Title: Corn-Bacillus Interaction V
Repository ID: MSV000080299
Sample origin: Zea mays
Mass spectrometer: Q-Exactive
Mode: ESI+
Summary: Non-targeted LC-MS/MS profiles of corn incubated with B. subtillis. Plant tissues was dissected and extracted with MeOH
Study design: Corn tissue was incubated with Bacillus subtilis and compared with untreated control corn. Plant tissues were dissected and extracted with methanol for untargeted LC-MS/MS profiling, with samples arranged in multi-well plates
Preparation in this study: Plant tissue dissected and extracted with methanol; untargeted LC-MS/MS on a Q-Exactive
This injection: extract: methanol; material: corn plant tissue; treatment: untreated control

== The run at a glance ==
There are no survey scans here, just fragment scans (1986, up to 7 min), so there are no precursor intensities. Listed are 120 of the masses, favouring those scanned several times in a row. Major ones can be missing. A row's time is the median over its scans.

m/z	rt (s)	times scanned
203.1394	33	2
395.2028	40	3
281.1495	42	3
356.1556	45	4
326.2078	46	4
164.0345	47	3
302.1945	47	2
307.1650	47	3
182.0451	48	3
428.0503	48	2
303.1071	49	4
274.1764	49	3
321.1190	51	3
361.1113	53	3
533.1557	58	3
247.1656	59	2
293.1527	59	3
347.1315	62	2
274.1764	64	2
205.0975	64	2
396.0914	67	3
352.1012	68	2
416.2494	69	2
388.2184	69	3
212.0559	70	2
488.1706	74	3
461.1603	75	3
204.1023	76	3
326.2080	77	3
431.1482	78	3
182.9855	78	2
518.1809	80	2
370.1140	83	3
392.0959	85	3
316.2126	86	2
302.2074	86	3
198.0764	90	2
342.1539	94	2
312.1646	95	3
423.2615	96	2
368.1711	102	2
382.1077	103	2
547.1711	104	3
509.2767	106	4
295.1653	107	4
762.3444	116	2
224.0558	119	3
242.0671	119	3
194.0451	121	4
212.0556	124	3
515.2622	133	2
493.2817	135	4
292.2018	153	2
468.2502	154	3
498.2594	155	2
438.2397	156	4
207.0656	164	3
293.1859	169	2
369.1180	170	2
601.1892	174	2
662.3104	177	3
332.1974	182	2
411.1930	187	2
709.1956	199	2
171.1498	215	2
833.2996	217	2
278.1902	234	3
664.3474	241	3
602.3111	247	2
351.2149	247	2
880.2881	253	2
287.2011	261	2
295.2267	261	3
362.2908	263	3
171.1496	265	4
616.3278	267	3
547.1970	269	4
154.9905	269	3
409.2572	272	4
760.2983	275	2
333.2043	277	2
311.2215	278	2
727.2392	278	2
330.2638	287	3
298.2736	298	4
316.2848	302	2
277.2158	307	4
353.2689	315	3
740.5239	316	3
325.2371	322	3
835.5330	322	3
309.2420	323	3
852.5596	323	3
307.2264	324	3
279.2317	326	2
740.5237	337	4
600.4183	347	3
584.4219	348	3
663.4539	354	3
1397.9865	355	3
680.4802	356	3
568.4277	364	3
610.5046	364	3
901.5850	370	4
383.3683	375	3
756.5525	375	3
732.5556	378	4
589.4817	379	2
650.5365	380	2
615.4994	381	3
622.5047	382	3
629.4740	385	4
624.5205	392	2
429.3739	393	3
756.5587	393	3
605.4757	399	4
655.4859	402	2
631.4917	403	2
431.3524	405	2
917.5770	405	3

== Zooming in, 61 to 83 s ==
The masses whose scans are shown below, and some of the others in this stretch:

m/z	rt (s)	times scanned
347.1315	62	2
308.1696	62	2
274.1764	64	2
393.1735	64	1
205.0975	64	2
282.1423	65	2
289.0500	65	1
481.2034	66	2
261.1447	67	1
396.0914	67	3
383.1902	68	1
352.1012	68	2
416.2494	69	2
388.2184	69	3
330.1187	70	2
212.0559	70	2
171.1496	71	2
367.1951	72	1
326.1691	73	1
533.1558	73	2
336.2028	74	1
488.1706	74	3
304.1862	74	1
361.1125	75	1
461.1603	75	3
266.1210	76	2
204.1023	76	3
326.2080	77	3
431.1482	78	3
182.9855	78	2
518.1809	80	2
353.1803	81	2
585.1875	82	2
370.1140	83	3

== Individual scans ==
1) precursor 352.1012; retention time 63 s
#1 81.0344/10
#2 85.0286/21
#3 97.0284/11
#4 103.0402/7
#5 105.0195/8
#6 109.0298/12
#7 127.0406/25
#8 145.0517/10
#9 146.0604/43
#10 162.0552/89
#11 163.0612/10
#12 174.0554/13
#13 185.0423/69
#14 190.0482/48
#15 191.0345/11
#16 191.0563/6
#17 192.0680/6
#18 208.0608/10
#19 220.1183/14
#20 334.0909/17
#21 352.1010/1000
C14H19NNaO8+; most likely C14H19NO8 as [M+Na]+. No structure assigned. (p = 0.91). Likely class: Organooxygen compounds. This ion alone may not settle the call.
Peaks:
  81.0344 C5H5O+
  85.0286 C4H5O2+
  97.0284 C5H5O2+
  145.0517 C9H7NO+•
  146.0604 C9H8NO+
  162.0552 C9H8NO2+
  174.0554 C10H8NO2+
  185.0423 C6H10NaO5+
  190.0482 C8H9NNaO3+
  191.0345 C10H7O4+
  208.0608 C10H10NO4+
  334.0909 C14H17NNaO7+ loss of H2O
  352.1010 C14H19NNaO8+ (precursor)

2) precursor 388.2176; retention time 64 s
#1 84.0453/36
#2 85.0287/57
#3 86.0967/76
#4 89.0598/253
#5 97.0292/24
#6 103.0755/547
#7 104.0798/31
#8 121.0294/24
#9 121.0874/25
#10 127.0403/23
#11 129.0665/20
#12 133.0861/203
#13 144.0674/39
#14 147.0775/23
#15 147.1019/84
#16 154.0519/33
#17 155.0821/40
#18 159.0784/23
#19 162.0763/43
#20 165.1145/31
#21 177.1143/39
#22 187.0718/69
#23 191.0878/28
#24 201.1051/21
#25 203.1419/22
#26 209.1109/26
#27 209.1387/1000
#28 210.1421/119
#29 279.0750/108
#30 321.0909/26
C15H34NO10+; most likely C15H30O10 as [M+NH4]+. No structure assigned. (p = 0.97). Likely class: Organooxygen compounds.
Structure candidates for C15H30O10 [M+NH4]+, most likely first:
  COCCOCCOCCOCCOC1OC(CO)C(O)C(O)C1O (in silico): 0.22
  something else: 0.78
Peaks:
  85.0287 C4H5O2+
  89.0598 C4H9O2+
  103.0755 C5H11O2+
  133.0861 C6H13O3+
  147.1019 C7H15O3+
  162.0763 C6H12NO4+
  209.1387 C9H21O5+

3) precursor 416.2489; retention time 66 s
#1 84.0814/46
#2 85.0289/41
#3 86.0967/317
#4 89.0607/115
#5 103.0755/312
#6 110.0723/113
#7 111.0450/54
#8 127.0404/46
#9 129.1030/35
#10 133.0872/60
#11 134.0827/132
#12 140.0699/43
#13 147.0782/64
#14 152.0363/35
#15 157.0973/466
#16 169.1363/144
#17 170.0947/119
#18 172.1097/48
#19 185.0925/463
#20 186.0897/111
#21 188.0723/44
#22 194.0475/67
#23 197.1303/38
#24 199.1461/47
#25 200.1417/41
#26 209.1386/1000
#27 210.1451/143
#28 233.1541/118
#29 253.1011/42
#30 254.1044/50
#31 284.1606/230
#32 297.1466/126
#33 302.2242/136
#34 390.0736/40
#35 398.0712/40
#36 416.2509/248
Low-mass fragments fit 157.0973 C7H13N2O2+, 111.0450 C6H7O2+, 86.0967 C5H12N+. Often a marker: 86.0967 (leucine or isoleucine immonium); isomers are possible. Formula: undetermined. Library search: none.

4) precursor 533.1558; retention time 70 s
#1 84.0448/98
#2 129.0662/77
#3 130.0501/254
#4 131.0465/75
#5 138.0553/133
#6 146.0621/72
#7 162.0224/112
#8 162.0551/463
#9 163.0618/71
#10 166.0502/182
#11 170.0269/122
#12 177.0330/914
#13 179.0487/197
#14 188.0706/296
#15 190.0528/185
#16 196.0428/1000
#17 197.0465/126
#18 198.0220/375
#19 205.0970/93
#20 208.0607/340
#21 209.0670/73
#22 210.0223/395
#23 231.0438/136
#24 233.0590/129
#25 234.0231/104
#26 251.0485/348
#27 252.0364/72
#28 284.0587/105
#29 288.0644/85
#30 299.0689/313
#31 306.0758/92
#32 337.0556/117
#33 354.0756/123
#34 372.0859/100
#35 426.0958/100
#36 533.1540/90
C20H29N4O11S+; most likely C20H28N4O11S as [M+H]+. No structure assigned. (p = 0.79). Likely class: Carboxylic acids and derivatives.
Peaks:
  84.0448 C4H6NO+
  129.0662 C5H9N2O2+
  130.0501 C5H8NO3+
  138.0553 C7H8NO2+
  162.0224 C5H8NO3S+
  162.0551 C9H8NO2+
  163.0618 C7H7N4O+
  166.0502 C8H8NO3+
  170.0269 C7H8NO2S+
  188.0706 C11H10NO2+
  196.0428 C9H10NO2S+
  198.0220 C8H8NO3S+
  205.0970 C11H13N2O2+
  208.0607 C10H10NO4+
  210.0223 C9H8NO3S+
  234.0231 C11H8NO3S+
  252.0364 C7H10NO9+
  284.0587 C12H14NO5S+
  299.0689 C12H15N2O5S+
  354.0756 C14H16N3O6S+
  372.0859 C14H18N3O7S+
  426.0958 C17H20N3O8S+
  533.1540 C20H29N4O11S+ (precursor)

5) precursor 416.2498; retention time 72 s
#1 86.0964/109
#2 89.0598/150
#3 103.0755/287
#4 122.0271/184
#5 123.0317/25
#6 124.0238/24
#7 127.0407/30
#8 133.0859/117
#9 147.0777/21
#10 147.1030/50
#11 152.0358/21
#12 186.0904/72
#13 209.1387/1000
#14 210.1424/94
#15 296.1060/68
Low-mass fragments fit 103.0755 C5H11O2+, 89.0598 C4H9O2+, 86.0964 C5H12N+. Formula: undetermined. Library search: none.

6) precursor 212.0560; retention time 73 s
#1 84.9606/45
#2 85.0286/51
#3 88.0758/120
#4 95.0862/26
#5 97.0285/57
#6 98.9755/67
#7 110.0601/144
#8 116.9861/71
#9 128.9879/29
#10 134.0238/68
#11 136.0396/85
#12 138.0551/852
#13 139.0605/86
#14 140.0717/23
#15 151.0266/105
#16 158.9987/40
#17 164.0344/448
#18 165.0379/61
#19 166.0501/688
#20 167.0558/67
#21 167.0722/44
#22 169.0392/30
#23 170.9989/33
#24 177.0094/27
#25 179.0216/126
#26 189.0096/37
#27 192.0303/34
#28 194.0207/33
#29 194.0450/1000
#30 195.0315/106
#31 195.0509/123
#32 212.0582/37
Tentatively DIMBOA, COc1ccc2c(c1)OC(O)C(=O)N2O (C9H9NO5, [M+H]+). (p = 0.53).
Structure candidates for C9H9NO5 [M+H]+, most likely first:
  DIMBOA, COc1ccc2c(c1)OC(O)C(=O)N2O: 0.53
  N-hydroxy-N-(2-hydroxy-4-methoxyphenyl)-2-oxoacetamide, COc1ccc(N(O)C(=O)C=O)c(O)c1: 0.04
  something else: 0.43
Peaks:
  85.0286 C4H5O2+
  97.0285 C5H5O2+
  110.0601 C6H8NO+
  134.0238 C7H4NO2+ loss of C2H6O3
  136.0396 C7H6NO2+ loss of C2H4O3
  138.0551 C7H8NO2+ loss of C2H2O3
  151.0266 C7H5NO3+•
  164.0344 C8H6NO3+ loss of CH4O2
  166.0501 C8H8NO3+ loss of CH2O2
  179.0216 C8H5NO4+•
  194.0450 C9H8NO4+ loss of H2O

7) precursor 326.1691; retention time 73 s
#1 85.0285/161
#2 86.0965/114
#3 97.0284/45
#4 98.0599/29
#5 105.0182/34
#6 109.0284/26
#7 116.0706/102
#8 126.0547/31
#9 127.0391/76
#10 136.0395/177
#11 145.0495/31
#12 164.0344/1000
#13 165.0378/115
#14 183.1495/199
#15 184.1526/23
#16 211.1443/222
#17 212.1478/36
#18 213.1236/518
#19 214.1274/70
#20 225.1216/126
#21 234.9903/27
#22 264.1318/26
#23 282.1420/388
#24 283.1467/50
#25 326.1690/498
C13H25N3NaO5+; most likely C13H25N3O5 as [M+Na]+. No structure assigned. (p = 0.92). Likely class: Polypeptides. This ion alone may not settle the call.
Peaks:
  85.0285 C4H5O2+
  86.0965 C5H12N+
  97.0284 C5H5O2+
  116.0706 C5H10NO2+
  127.0391 C6H7O3+
  136.0395 C7H6NO2+
  164.0344 C8H6NO3+
  183.1495 C10H19N2O+
  211.1443 C11H19N2O2+
  213.1236 C10H17N2O3+
  225.1216 C9H18N2NaO3+
  282.1420 C11H21N3NaO4+ loss of C2H4O
  326.1690 C13H25N3NaO5+ (precursor)

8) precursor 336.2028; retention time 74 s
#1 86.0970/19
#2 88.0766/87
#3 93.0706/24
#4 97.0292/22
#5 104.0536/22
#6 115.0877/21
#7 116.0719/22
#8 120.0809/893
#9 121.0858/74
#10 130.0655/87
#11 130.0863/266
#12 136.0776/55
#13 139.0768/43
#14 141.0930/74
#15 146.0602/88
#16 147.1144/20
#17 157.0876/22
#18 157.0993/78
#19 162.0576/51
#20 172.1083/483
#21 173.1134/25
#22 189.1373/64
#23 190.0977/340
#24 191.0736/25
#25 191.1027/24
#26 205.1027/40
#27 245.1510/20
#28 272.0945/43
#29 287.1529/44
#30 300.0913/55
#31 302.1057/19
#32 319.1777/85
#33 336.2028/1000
C16H26N5O3+; most likely C16H25N5O3 as [M+H]+. No structure assigned. (p = 0.97). Likely class: Carboxylic acids and derivatives.
Structure candidates for C16H25N5O3 [M+H]+, most likely first:
  COC(=O)C(CCCNC(=N)N)NC(=O)C(N)Cc1ccccc1 (in silico): 0.09
  N=C(N)NCCCCC(NC(=O)C(N)Cc1ccccc1)C(=O)O (in silico): 0.04
  something else: 0.87
Peaks:
  88.0766 C4H10NO+
  120.0809 C8H10N+
  130.0655 C9H8N+
  130.0863 C6H12NO2+
  146.0602 C9H8NO+
  172.1083 C7H14N3O2+
  190.0977 C10H12N3O+
  319.1777 C16H23N4O3+ loss of NH3
  336.2028 C16H26N5O3+ (precursor)

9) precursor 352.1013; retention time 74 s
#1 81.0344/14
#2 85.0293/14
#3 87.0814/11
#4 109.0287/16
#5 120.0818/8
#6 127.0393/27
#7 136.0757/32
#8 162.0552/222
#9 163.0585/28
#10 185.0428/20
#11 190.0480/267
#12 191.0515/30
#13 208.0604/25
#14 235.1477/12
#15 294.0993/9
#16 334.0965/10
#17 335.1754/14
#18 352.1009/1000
Precursor loses C6H10O5 to 190.0480. Low-mass fragments fit 127.0393 C6H7O3+, 109.0287 C6H5O2+, 85.0293 C4H5O2+, 81.0344 C5H5O+. Formula: undetermined. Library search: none.

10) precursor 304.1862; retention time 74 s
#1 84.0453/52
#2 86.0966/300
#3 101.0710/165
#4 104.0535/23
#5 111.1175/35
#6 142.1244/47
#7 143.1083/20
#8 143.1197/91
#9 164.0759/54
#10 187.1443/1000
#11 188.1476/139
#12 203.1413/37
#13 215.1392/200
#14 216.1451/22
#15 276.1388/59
Elutes with scan 7, and the two masses fit one molecule, C13H25N3O5, as [M+Na]+ there and [M+H]+ here. That would make the ion C13H26N3O5+.
Structure candidates for C13H25N3O5 [M+H]+, most likely first:
  Thr-Leu-Ala, CC(C)CC(NC(=O)C(N)C(C)O)C(=O)NC(C)C(=O)O: 0.29
  Thr-Ile-Ala, CCC(C)C(NC(=O)C(N)C(C)O)C(=O)NC(C)C(=O)O: 0.12
  something else: 0.59
Peaks:
  84.0453 C4H6NO+
  86.0966 C5H12N+
  101.0710 C4H9N2O+
  187.1443 C9H19N2O2+
  215.1392 C10H19N2O3+ loss of C3H7NO2

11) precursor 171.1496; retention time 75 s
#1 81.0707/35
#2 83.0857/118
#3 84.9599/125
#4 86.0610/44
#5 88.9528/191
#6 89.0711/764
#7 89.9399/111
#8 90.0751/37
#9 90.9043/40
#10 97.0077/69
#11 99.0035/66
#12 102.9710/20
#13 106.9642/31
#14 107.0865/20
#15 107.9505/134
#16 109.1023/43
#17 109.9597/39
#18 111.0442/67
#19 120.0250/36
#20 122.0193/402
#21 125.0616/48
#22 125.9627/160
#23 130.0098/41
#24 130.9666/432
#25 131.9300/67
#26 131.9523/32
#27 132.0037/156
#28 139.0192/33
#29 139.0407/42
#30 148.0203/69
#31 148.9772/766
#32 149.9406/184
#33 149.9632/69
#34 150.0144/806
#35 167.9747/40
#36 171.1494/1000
Ion formula probably C9H19N2O+. A better scan would help confirm this. Much of the strong signal is not assigned to this ion.

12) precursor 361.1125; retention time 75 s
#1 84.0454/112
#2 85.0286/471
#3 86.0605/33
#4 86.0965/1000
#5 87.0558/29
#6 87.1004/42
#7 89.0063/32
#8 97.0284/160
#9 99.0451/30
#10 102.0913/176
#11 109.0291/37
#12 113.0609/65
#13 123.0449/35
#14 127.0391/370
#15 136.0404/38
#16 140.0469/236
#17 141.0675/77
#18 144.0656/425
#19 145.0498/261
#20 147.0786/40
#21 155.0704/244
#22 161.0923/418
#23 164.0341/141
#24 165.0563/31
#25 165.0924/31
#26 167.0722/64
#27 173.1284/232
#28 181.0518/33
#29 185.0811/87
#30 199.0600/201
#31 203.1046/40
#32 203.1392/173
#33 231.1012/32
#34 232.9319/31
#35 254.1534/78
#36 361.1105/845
Precursor loses C6H10O5 to 199.0600. Low-mass fragments fit 161.0923 C6H13N2O3+, 144.0656 C6H10NO3+, 127.0391 C6H7O3+, 86.0965 C5H12N+, 85.0286 C4H5O2+. Often a marker: 86.0965 (leucine or isoleucine immonium); isomers are possible. Formula: undetermined. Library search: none.

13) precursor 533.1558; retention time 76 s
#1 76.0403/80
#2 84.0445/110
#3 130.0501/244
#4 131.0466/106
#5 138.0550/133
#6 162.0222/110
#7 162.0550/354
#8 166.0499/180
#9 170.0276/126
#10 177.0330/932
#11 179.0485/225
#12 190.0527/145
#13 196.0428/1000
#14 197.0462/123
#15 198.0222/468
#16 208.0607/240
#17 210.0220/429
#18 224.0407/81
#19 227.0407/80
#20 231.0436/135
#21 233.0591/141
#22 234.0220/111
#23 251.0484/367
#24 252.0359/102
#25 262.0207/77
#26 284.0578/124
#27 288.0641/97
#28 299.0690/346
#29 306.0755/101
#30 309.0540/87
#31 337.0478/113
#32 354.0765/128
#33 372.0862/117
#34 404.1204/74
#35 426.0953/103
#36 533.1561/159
C20H29N4O11S+; most likely C20H28N4O11S as [M+H]+. No structure assigned. (p = 0.80). Likely class: Carboxylic acids and derivatives.
Peaks:
  76.0403 C2H6NO2+
  84.0445 C4H6NO+
  130.0501 C5H8NO3+
  138.0550 C7H8NO2+
  162.0222 C5H8NO3S+
  162.0550 C9H8NO2+
  166.0499 C8H8NO3+
  170.0276 C7H8NO2S+
  196.0428 C9H10NO2S+
  198.0222 C8H8NO3S+
  208.0607 C10H10NO4+
  210.0220 C9H8NO3S+
  224.0407 C6H10NO8+
  234.0220 C11H8NO3S+
  252.0359 C7H10NO9+
  262.0207 C8H8NO9+
  288.0641 C10H14N3O5S+
  299.0690 C12H15N2O5S+
  309.0540 C13H13N2O5S+
  337.0478 C14H13N2O6S+
  372.0862 C14H18N3O7S+
  426.0953 C17H20N3O8S+
  533.1561 C20H29N4O11S+ (precursor)

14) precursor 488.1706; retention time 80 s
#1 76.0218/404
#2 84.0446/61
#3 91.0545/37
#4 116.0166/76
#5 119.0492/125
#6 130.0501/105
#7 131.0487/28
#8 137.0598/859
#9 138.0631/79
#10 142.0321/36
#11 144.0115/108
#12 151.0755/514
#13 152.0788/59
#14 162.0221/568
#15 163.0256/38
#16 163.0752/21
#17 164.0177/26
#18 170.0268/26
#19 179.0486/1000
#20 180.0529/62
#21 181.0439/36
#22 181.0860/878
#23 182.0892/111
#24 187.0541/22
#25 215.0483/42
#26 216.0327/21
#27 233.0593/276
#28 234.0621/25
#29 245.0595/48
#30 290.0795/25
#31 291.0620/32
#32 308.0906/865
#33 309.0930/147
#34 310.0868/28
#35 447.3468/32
C20H30N3O9S+; most likely C20H29N3O9S as [M+H]+. No structure assigned. (p = 0.99). Likely class: Carboxylic acids and derivatives.
Structure candidates for C20H29N3O9S [M+H]+, most likely first:
  COc1cc(C(CCO)SCC(NC(=O)CCC(N)C(=O)O)C(=O)NCC(=O)O)ccc1O (in silico): 0.18
  COc1cc(CC(CO)SCC(NC(=O)CCC(N)C(=O)O)C(=O)NCC(=O)O)ccc1O: 0.06
  something else: 0.76
Peaks:
  76.0218 C2H6NS+
  84.0446 C4H6NO+
  116.0166 C4H6NOS+
  119.0492 C8H7O+
  130.0501 C5H8NO3+
  137.0598 C8H9O2+
  144.0115 C5H6NO2S+
  151.0755 C9H11O2+
  162.0221 C5H8NO3S+
  181.0860 C10H13O3+

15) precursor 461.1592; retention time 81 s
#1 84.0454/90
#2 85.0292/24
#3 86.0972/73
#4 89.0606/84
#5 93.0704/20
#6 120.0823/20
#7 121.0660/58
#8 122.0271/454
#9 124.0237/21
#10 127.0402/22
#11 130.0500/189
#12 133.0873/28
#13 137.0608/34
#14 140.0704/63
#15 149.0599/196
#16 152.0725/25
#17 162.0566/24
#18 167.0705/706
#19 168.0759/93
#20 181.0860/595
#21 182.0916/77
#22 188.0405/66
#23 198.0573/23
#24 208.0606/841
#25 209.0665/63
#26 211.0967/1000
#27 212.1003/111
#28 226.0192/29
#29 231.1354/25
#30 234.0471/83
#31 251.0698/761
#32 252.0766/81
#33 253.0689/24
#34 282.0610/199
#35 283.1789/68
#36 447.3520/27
C19H29N2O9S+; most likely C19H28N2O9S as [M+H]+. No structure assigned. (p = 0.96). Likely class: Carboxylic acids and derivatives.
Structure candidates for C19H28N2O9S [M+H]+, most likely first:
  COc1cc(C(CCO)SCC(NC(=O)CCC(N)C(=O)O)C(=O)O)cc(OC)c1O (in silico): 0.16
  something else: 0.84
Peaks:
  84.0454 C4H6NO+
  86.0972 C5H12N+
  89.0606 C4H9O2+
  122.0271 C3H8NO2S+
  130.0500 C5H8NO3+
  140.0704 C7H10NO2+
  149.0599 C9H9O2+
  167.0705 C9H11O3+
  181.0860 C10H13O3+
  188.0405 C3H10NO8+
  208.0606 C10H10NO4+
  211.0967 C11H15O4+
  282.0610 C12H12NO7+

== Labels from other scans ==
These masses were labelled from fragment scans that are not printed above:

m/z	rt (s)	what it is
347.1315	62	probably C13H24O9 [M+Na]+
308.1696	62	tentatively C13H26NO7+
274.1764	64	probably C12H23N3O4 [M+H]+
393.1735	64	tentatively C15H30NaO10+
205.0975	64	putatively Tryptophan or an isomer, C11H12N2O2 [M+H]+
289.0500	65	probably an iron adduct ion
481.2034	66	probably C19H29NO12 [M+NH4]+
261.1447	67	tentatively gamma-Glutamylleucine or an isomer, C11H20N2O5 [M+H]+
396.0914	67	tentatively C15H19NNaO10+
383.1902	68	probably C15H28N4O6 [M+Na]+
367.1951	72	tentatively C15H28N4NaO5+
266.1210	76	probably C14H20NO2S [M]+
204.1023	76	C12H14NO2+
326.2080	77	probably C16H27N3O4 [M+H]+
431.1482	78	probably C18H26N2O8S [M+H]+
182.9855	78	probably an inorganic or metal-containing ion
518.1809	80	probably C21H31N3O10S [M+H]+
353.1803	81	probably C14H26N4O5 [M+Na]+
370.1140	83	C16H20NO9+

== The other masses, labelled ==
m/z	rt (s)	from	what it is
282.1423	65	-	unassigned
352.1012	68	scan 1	probably C14H19NO8 [M+Na]+
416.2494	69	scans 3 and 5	unassigned
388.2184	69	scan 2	probably C15H30O10 [M+NH4]+
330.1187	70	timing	probably [M+H]+ of the molecule that gives 352.1012 (C14H19NO8)
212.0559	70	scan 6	tentatively DIMBOA, C9H9NO5 [M+H]+
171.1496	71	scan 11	tentatively C9H19N2O+ (the spectrum may be mixed)
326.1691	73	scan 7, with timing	probably [M+Na]+ of the molecule that gives 304.1862 (C13H25N3O5)
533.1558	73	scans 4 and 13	probably C20H28N4O11S [M+H]+
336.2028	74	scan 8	probably C16H25N5O3 [M+H]+
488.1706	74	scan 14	probably C20H29N3O9S [M+H]+
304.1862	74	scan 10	probably C13H25N3O5 [M+H]+
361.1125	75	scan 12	unassigned
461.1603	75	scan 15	probably C19H28N2O9S [M+H]+
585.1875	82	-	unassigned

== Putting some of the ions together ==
- At 68 s, 2 masses probably come from one molecule, C14H19NO8: 352.1012 [M+Na]+ and 330.1187 [M+H]+.
- At 74 s, 2 masses probably come from one molecule, C13H25N3O5: 304.1862 [M+H]+ and 326.1691 [M+Na]+.